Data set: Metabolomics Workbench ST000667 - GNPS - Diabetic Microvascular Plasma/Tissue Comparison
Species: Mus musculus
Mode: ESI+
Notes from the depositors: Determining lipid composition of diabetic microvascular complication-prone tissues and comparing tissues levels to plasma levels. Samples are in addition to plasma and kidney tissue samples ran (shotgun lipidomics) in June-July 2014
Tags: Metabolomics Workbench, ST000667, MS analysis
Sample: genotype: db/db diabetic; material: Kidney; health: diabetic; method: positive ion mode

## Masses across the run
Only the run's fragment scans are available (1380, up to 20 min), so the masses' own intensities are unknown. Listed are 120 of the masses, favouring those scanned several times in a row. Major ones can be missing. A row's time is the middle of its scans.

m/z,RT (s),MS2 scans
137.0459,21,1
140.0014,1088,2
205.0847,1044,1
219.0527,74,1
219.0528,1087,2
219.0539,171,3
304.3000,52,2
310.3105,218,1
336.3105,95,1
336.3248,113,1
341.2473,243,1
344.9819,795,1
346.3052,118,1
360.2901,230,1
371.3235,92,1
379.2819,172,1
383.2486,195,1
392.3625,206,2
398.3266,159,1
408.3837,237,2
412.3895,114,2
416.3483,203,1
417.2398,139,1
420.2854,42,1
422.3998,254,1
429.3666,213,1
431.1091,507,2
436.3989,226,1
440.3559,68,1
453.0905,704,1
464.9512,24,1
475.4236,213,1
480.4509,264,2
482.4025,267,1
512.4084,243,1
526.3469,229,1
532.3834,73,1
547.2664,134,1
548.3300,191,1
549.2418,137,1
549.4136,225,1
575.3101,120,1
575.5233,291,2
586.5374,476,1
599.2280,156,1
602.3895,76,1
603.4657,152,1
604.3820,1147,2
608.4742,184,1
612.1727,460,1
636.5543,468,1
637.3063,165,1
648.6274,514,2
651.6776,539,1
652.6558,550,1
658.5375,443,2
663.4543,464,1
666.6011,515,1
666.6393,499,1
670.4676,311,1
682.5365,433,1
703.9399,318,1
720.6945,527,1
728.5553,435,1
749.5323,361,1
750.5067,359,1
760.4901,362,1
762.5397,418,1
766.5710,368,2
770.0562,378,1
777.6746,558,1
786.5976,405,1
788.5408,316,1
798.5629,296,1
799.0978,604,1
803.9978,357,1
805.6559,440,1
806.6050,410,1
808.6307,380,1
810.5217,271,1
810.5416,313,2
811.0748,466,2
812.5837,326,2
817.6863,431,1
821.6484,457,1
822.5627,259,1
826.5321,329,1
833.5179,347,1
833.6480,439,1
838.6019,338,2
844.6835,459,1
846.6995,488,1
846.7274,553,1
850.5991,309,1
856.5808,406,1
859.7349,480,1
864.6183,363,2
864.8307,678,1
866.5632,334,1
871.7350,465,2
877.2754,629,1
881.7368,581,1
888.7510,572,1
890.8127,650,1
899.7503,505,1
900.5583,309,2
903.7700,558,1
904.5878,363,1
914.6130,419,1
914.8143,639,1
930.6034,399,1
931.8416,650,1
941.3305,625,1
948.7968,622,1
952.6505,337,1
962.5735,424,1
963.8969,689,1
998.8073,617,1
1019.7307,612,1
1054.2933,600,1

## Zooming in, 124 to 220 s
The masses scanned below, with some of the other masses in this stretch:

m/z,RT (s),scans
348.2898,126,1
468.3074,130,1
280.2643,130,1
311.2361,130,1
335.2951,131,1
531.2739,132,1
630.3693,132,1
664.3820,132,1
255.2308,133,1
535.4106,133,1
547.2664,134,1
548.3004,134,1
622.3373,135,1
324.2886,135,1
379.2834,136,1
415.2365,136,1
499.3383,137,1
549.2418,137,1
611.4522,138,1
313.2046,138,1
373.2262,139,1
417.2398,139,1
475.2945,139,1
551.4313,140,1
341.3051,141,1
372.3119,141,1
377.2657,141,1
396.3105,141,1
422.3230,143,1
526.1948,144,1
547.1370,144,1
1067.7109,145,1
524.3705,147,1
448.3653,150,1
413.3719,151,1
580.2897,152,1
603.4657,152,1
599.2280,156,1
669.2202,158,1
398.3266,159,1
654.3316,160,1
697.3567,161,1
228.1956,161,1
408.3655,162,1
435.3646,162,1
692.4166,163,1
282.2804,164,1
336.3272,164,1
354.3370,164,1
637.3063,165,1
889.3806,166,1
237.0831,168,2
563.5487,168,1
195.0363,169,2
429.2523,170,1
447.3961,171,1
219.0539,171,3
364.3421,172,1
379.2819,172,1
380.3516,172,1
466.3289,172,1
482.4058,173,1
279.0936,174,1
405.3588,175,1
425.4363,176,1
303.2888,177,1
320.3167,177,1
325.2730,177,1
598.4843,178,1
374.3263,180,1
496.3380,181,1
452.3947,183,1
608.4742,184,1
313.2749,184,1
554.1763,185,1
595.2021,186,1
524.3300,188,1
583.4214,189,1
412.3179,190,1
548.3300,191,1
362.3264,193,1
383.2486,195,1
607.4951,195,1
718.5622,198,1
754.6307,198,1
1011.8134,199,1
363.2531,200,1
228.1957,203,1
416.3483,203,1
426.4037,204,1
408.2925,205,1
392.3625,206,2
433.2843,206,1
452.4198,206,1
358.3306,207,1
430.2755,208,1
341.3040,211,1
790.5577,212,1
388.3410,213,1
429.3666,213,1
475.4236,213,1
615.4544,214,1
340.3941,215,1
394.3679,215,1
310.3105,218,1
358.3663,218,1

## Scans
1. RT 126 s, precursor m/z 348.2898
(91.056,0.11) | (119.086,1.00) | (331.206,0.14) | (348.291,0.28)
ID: Composition C22H38NO2+; not identified further. Estimated probability 1.00.
Fragment ions: 348.291: C22H38NO2+ precursor; 119.086: C9H11+; 91.056: C7H7+

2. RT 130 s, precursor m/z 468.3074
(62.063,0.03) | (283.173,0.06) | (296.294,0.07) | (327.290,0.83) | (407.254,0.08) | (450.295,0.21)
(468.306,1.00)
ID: Lipid: LPE 17:0 (C22H46NO7P, [M+H]+).
Fragment ions: 468.306: C22H47NO7P+ precursor; 407.254: C20H40O6P+ loss of C2H7NO; 327.290: C20H39O3+; 296.294: C19H38NO+

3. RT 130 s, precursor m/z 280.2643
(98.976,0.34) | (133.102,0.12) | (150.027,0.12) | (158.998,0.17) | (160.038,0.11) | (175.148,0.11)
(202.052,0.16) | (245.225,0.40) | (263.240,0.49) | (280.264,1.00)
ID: Tentative composition C18H34NO+.

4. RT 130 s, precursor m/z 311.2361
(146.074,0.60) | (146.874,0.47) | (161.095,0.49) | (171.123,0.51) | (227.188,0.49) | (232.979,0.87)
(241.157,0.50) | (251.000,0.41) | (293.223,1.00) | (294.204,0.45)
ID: No annotation.

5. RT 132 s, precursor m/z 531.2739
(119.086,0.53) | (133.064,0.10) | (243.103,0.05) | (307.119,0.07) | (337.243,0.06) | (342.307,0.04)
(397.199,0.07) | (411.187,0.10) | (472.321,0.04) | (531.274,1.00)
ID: Tentative composition C33H39O6+. This ion alone may not settle the call. Estimated probability 0.85.
Fragment ions: 531.274: C33H39O6+ precursor; 397.199: C31H25+; 307.119: C16H19O6+; 243.103: C15H15O3+; 133.064: C9H9O+; 119.086: C9H11+

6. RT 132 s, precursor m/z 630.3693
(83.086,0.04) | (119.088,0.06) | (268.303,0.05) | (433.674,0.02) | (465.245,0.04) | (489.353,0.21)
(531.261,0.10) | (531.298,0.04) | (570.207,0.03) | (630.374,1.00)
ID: Formula only (level 4): C36H45F2N7O, [M+H]+.
Fragment ions: 630.374: C36H46F2N7O+ precursor; 531.298: C32H37F2N4O+ loss of C4H9N3; 531.261: C29H31F2N7O+•; 268.303: C18H38N+; 119.088: C6H12FO+; 83.086: C6H11+

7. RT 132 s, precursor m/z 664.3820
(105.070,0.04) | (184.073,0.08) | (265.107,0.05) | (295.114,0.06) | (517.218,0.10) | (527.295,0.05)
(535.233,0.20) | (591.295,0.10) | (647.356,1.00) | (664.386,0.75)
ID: Ranked ion formulas (unconfirmed): C34H54N3O10+, score 0.11.

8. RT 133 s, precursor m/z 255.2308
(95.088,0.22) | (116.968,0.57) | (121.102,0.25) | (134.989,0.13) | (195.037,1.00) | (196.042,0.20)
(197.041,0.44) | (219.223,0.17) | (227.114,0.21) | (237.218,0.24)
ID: Composition C16H31O2+; not identified further. This scan alone may not settle the call. Much of the strong signal is not assigned to this ion.

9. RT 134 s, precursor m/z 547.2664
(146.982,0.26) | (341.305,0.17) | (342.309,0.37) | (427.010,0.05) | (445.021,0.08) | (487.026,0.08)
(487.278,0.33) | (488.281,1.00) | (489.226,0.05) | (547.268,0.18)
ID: Tentative composition C25H45N2O7P2+. This ion alone may not settle the call.

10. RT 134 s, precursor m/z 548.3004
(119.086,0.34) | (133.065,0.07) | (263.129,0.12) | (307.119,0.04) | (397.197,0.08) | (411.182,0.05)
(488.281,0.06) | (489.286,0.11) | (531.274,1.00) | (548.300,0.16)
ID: Ion C33H42NO6+, likely [M+NH4]+ of C33H38O6; structure open. Estimated probability 0.89.
Fragment ions: 548.300: C33H42NO6+ precursor; 531.274: C33H39O6+ loss of NH3; 489.286: C31H39NO4+•; 488.281: C31H38NO4+ loss of C2H4O2; 411.182: C24H27O6+; 307.119: C16H19O6+; 263.129: C15H19O4+; 133.065: C9H9O+; 119.086: C9H11+

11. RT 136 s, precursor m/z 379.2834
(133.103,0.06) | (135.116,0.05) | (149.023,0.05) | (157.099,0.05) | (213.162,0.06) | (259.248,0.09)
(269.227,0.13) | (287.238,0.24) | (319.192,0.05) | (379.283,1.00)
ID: Composition C23H39O4+; not identified further. This scan alone may not settle the call.

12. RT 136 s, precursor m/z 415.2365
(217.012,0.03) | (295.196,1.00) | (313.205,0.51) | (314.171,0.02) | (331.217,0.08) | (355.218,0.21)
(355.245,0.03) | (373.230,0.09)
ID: Losses from the precursor: C2H4O2 to 355.218. Ranked ion formulas (unconfirmed): C27H31N2O2+, score 0.55. The first would be C27H30N2O2 as [M+H]+. Under C27H31N2O2+: fragments: 373.230 C25H29N2O+, 355.218 C25H27N2+, 331.217 C23H27N2+.

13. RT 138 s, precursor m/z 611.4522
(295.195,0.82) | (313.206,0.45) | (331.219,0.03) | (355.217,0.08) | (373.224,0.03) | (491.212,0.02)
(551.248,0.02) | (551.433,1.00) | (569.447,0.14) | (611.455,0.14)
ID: Losses from the precursor: C2H2O to 569.447, C2H4O2 to 551.433.

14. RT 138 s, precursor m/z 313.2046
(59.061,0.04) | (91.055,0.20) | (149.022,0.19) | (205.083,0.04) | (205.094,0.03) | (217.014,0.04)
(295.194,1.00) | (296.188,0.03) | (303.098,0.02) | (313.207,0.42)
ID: Losses from the precursor: H2O to 295.194. Fragments with one fitting formula: 91.055 C7H7+. Often a marker: 91.055 (benzyl or tropylium); isomers are possible. Ranked ion formulas (unconfirmed): C16H30N2O2P+, score 0.10; C15H29N4OS+, score 0.08.

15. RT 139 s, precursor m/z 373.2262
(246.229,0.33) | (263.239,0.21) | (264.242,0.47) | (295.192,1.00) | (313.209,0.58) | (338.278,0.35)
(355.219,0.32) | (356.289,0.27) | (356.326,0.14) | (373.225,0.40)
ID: Losses from the precursor: H2O to 355.219.

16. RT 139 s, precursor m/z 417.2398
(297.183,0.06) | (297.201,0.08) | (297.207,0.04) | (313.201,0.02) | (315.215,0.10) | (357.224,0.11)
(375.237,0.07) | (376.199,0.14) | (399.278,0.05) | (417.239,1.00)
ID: Tentative composition C23H38KO4+. This ion alone may not settle the call.

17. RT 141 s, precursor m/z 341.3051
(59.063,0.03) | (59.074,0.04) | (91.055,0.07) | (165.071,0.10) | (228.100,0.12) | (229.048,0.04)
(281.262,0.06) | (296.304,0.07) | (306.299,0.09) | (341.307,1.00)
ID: Tentative composition C21H41O3+. This scan alone may not settle the call.

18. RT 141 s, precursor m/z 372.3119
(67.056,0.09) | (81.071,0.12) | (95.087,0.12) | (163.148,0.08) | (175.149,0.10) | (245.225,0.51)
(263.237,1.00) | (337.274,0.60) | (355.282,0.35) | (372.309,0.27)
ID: Lipid MG 18:2 (C21H38O4, [M+NH4]+); chains and positions are not fixed. Estimated probability 0.96.
Fragment ions: 372.309: C21H42NO4+ precursor; 337.274: C21H37O3+ loss of H2O + NH3; 263.237: C18H31O+; 175.149: C13H19+; 163.148: C12H19+; 95.087: C7H11+; 81.071: C6H9+

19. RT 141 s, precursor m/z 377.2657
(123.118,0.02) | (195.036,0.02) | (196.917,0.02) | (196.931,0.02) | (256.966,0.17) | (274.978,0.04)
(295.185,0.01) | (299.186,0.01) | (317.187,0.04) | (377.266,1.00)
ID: Comes out with scan 18, and together they fit one molecule, C21H38O4, as [M+NH4]+ there and [M+Na]+ here. That would make the ion C21H38NaO4+.

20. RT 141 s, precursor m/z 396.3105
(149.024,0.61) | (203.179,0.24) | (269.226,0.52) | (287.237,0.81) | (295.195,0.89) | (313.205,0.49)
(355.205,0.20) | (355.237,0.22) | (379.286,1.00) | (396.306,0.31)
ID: Tentatively the lipid MG 20:4 (C23H38O4, [M+NH4]+). Estimated probability 0.62.
Fragment ions: 379.286: C23H39O4+ loss of NH3; 287.237: C20H31O+; 269.226: C20H29+; 203.179: C15H23+; 149.024: C8H5O3+

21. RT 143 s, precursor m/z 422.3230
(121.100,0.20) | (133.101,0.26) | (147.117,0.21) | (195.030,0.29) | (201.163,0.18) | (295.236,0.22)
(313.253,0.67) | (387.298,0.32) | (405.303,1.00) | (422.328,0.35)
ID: Ion C25H44NO4+, likely [M+NH4]+ of C25H40O4; structure open. Estimated probability 0.96.
Fragment ions: 422.328: C25H44NO4+ precursor; 405.303: C25H41O4+ loss of NH3; 313.253: C22H33O+; 201.163: C15H21+; 147.117: C11H15+; 133.101: C10H13+

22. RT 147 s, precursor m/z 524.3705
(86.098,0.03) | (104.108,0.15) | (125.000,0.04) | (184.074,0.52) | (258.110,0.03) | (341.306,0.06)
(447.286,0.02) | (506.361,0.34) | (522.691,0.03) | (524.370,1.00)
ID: Lipid: LPC 18:0 (C26H54NO7P, [M+H]+).
Fragment ions: 524.370: C26H55NO7P+ precursor; 506.361: C26H53NO6P+ loss of H2O; 447.286: C23H44O6P+; 341.306: C21H41O3+; 258.110: C8H21NO6P+; 184.074: C5H15NO4P+; 125.000: C2H6O4P+; 104.108: C5H14NO+; 86.098: C5H12N+

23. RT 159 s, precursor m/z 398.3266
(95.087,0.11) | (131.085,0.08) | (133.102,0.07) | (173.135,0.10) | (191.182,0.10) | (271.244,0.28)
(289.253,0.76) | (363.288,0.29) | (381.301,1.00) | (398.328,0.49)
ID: Ion C23H44NO4+, likely [M+NH4]+ of C23H40O4; structure open. Estimated probability 0.97.
Fragment ions: 398.328: C23H44NO4+ precursor; 381.301: C23H41O4+ loss of NH3; 363.288: C23H39O3+ loss of H2O + NH3; 289.253: C20H33O+; 271.244: C20H31+; 133.102: C10H13+; 131.085: C10H11+; 95.087: C7H11+

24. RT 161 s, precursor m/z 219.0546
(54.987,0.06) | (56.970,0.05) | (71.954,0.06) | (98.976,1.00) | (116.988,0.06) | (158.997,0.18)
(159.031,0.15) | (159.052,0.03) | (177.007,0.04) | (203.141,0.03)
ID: Likely metal adduct ion. Estimated probability 0.60.

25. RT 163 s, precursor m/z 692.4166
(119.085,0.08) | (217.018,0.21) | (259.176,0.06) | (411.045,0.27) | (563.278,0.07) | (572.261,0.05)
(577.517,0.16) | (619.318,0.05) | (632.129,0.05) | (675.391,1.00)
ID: Losses from the precursor: NH3 to 675.391.

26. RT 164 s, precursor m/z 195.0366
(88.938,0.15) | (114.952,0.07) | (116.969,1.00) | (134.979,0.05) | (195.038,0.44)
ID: Likely inorganic or metal-containing ion. Estimated probability 0.80.

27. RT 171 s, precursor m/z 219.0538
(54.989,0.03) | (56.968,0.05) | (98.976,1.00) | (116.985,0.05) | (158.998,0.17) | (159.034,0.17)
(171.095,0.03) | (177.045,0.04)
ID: Likely metal adduct ion. Estimated probability 0.60.

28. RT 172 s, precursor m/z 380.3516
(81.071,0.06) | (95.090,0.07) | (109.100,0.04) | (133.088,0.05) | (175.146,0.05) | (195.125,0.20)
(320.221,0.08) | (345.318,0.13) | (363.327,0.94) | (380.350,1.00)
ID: Tentatively the lipid FA 24:3 (C24H42O2, [M+NH4]+). Estimated probability 0.51.
Fragment ions: 380.350: C24H46NO2+ precursor; 363.327: C24H43O2+ loss of NH3; 345.318: C24H41O+ loss of H2O + NH3; 81.071: C6H9+

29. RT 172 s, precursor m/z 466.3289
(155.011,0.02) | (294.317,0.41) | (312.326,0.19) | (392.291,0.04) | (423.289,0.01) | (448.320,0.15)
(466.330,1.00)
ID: Ion C23H49NO6P+, likely [M+H]+ of C23H48NO6P; structure open. Estimated probability 0.98.
Fragment ions: 466.330: C23H49NO6P+ precursor; 448.320: C23H47NO5P+ loss of H2O; 392.291: C20H43NO4P+ loss of C3H6O2; 312.326: C20H42NO+; 294.317: C20H40N+; 155.011: C3H8O5P+

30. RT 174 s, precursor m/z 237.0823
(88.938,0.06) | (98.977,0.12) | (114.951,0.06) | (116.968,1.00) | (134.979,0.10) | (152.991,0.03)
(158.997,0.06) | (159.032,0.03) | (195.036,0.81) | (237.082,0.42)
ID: Likely inorganic or metal-containing ion. Estimated probability 0.93.

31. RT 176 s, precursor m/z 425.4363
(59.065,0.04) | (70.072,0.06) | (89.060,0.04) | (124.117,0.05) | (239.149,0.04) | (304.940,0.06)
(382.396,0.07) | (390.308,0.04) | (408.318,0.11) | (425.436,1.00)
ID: Fragments with one fitting formula: 89.060 C4H9O2+. Often a marker: 89.060 (polyethylene glycol unit); isomers are possible.

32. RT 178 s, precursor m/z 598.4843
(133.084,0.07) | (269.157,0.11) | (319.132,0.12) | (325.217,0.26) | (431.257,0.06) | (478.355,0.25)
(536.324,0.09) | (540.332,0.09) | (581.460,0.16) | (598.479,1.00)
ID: Losses from the precursor: NH3 to 581.460.

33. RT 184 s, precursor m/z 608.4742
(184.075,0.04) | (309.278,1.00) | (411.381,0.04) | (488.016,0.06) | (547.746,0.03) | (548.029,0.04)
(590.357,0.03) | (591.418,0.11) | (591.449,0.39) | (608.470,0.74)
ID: Tentative composition C32H66NO9+. Estimated probability 0.54.
Fragment ions: 608.470: C32H66NO9+ precursor; 591.449: C32H63O9+ loss of NH3; 309.278: C20H37O2+; 184.075: C12H10NO+

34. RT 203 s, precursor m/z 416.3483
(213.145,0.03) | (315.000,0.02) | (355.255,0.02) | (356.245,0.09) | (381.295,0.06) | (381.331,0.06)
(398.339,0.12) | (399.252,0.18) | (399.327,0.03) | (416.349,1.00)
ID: Losses from the precursor: H2O to 398.339.

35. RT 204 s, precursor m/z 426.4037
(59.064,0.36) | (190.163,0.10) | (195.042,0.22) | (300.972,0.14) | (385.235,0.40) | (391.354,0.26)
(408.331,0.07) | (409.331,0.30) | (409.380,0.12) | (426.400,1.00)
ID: Losses from the precursor: NH3 to 409.380.

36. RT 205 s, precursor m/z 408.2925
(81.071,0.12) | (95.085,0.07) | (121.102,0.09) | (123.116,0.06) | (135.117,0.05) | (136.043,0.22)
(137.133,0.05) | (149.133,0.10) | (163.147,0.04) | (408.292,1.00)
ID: Ion C24H42NO2S+, likely [M+H]+ of C24H41NO2S; structure open. Estimated probability 0.95.
Candidates for C24H41NO2S [M+H]+, with the chance of each: 33% COC(=O)C(N)CSCC=C(C)CCC=C(C)CCC=C(C)CCC=C(C)C; 5% COC(=O)C(CS)NCC=C(C)CCC=C(C)CCC=C(C)CCC=C(C)C; 3% COC(=O)C(N)CSC(C=C(C)CCC=C(C)C)CC=C(C)CCC=C(C)C; 59% none of these
Fragment ions: 408.292: C24H42NO2S+ precursor; 163.147: C12H19+; 149.133: C11H17+; 137.133: C10H17+; 136.043: C4H10NO2S+; 135.117: C10H15+; 123.116: C9H15+; 121.102: C9H13+; 95.085: C7H11+; 81.071: C6H9+

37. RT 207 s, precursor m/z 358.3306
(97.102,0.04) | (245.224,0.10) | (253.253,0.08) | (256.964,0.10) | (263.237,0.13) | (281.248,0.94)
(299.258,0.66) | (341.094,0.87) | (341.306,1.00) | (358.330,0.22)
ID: Tentative composition C21H44NO3+. Estimated probability 0.69.
Fragment ions: 358.330: C21H44NO3+ precursor; 341.306: C21H41O3+ loss of NH3; 299.258: C18H35O3+ loss of C3H9N; 281.248: C18H33O2+; 263.237: C18H31O+; 253.253: C17H33O+; 97.102: C7H13+

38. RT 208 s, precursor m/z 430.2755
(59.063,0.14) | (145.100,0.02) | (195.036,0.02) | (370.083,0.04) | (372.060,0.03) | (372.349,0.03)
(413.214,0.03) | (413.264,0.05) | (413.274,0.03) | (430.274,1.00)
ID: Comes out with scan 36, and together they fit one molecule, C24H41NO2S, as [M+H]+ there and [M+Na]+ here. So this ion is probably C24H41NNaO2S+.

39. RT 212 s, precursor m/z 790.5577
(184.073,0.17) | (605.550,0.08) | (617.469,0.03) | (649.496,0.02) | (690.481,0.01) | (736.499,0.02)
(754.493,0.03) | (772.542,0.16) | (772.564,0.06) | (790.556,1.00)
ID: [M+H]+ of PS 36:1, C42H80NO10P (rule-based lipid annotation). Sum composition; the individual chains are not resolved.
Fragment ions: 790.556: C42H81NO10P+ precursor; 649.496: C39H70O5P+; 605.550: C39H73O4+

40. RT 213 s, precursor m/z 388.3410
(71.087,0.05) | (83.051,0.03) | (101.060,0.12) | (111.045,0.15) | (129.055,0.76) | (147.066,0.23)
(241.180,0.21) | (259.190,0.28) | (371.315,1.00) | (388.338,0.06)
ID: Composition C22H46NO4+; not identified further. Estimated probability 1.00.
Fragment ions: 371.315: C22H43O4+ loss of NH3; 259.190: C14H27O4+; 147.066: C6H11O4+; 129.055: C6H9O3+; 111.045: C6H7O2+; 101.060: C5H9O2+

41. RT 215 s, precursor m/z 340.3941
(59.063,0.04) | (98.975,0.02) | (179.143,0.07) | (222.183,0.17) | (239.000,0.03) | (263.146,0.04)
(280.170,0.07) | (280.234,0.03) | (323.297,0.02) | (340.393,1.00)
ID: Unknown.

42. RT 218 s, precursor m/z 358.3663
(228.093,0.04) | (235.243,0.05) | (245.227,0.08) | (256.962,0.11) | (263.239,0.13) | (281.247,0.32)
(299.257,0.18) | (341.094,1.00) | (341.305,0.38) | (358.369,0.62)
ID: Tentative composition C22H48NO2+. The call may need more than this one scan. Much of the strong signal is not assigned to this ion.

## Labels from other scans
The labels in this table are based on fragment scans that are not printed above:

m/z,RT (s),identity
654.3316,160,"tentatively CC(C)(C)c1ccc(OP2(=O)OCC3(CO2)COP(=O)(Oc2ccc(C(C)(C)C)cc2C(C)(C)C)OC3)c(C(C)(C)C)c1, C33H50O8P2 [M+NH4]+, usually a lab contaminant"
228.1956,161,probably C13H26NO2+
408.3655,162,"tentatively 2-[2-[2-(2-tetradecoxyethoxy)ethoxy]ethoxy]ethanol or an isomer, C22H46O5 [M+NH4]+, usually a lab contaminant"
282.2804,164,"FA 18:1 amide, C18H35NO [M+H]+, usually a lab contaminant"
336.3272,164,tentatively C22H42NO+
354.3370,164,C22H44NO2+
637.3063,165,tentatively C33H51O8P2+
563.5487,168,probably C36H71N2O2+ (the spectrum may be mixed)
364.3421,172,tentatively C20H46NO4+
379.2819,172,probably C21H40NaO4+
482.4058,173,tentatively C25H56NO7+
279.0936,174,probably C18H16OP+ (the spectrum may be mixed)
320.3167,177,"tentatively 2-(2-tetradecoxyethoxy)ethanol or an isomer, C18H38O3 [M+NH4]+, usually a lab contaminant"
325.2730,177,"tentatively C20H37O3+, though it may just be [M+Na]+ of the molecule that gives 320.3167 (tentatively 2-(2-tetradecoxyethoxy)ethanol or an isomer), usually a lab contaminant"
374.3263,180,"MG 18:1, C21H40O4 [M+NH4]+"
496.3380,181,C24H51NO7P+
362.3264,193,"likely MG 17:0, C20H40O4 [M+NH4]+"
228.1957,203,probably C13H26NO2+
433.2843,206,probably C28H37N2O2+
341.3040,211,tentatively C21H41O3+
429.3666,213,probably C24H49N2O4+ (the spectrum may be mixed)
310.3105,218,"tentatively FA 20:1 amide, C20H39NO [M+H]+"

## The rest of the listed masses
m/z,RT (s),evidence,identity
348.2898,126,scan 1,C22H38NO2+
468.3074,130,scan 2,"LPE 17:0, C22H46NO7P [M+H]+"
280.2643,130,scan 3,tentatively C18H34NO+
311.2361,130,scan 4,no label
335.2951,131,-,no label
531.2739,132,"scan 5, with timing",probably [M+H]+ of the molecule that gives 548.3004 (C33H38O6)
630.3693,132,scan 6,probably C36H45F2N7O [M+H]+
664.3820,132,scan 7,no label
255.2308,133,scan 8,probably C16H31O2+ (the spectrum may be mixed)
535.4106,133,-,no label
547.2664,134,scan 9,tentatively C25H45N2O7P2+
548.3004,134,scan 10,probably C33H38O6 [M+NH4]+
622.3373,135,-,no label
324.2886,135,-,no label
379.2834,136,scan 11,probably C23H39O4+
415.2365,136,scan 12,no label
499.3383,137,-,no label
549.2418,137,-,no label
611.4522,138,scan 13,no label
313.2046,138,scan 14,no label
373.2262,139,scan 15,no label
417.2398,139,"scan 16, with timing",probably [M+K]+ of the molecule that gives 396.3105 (tentatively MG 20:4)
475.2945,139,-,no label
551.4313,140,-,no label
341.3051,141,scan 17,tentatively C21H41O3+
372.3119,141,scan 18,"MG 18:2, C21H38O4 [M+NH4]+"
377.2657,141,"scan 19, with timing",probably [M+Na]+ of the molecule that gives 372.3119 (MG 18:2)
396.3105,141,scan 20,"tentatively MG 20:4, C23H38O4 [M+NH4]+"
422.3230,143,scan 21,probably C25H40O4 [M+NH4]+
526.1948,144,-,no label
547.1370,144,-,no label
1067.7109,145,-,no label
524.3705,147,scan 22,"LPC 18:0, C26H54NO7P [M+H]+"
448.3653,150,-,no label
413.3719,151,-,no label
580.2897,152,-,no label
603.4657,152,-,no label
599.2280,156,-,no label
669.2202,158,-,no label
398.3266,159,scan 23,probably C23H40O4 [M+NH4]+
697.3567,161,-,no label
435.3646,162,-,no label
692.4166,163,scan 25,no label
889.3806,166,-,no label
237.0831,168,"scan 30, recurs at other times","probably an inorganic or metal-containing ion (perhaps background, or a peak's tail)"
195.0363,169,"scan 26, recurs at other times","probably an inorganic or metal-containing ion (perhaps background, or a peak's tail)"
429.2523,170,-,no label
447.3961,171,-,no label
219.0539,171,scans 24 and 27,probably a metal adduct ion
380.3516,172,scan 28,"tentatively FA 24:3, C24H42O2 [M+NH4]+"
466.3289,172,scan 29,probably C23H48NO6P [M+H]+
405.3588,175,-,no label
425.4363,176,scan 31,no label
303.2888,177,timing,"probably [M+H]+ of the molecule that gives 320.3167 (tentatively 2-(2-tetradecoxyethoxy)ethanol or an isomer), usually a lab contaminant"
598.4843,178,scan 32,no label
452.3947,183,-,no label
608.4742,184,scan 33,tentatively C32H66NO9+
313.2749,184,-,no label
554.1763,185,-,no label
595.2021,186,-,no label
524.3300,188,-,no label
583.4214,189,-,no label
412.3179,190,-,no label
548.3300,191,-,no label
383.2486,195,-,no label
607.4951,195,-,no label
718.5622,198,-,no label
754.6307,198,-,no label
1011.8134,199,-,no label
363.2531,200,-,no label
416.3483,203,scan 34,no label
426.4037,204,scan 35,no label
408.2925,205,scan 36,probably C24H41NO2S [M+H]+
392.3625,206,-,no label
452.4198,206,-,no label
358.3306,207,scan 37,tentatively C21H44NO3+
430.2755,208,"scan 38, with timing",probably [M+Na]+ of the molecule that gives 408.2925 (C24H41NO2S)
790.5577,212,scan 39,"PS 36:1, C42H80NO10P [M+H]+"
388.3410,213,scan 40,C22H46NO4+
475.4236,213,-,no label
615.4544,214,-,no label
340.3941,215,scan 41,no label
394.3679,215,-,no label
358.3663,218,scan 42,tentatively C22H48NO2+ (the spectrum may be mixed)

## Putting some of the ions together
- At 134 s, 2 masses probably come from one molecule, C33H38O6: 548.3004 [M+NH4]+ and 531.2739 [M+H]+.
- At 141 s, 2 masses probably come from one molecule, MG 18:2 (C21H38O4): 372.3119 [M+NH4]+ and 377.2657 [M+Na]+.
- At 141 s, 2 masses probably come from one molecule, tentatively MG 20:4 (C23H38O4): 396.3105 [M+NH4]+ and 417.2398 [M+K]+.
- At 177 s, 2 masses probably come from one molecule, tentatively 2-(2-tetradecoxyethoxy)ethanol or an isomer (C18H38O3), usually a lab contaminant: 320.3167 [M+NH4]+ and 303.2888 [M+H]+.
- At 205 s, 2 masses probably come from one molecule, C24H41NO2S: 408.2925 [M+H]+ and 430.2755 [M+Na]+.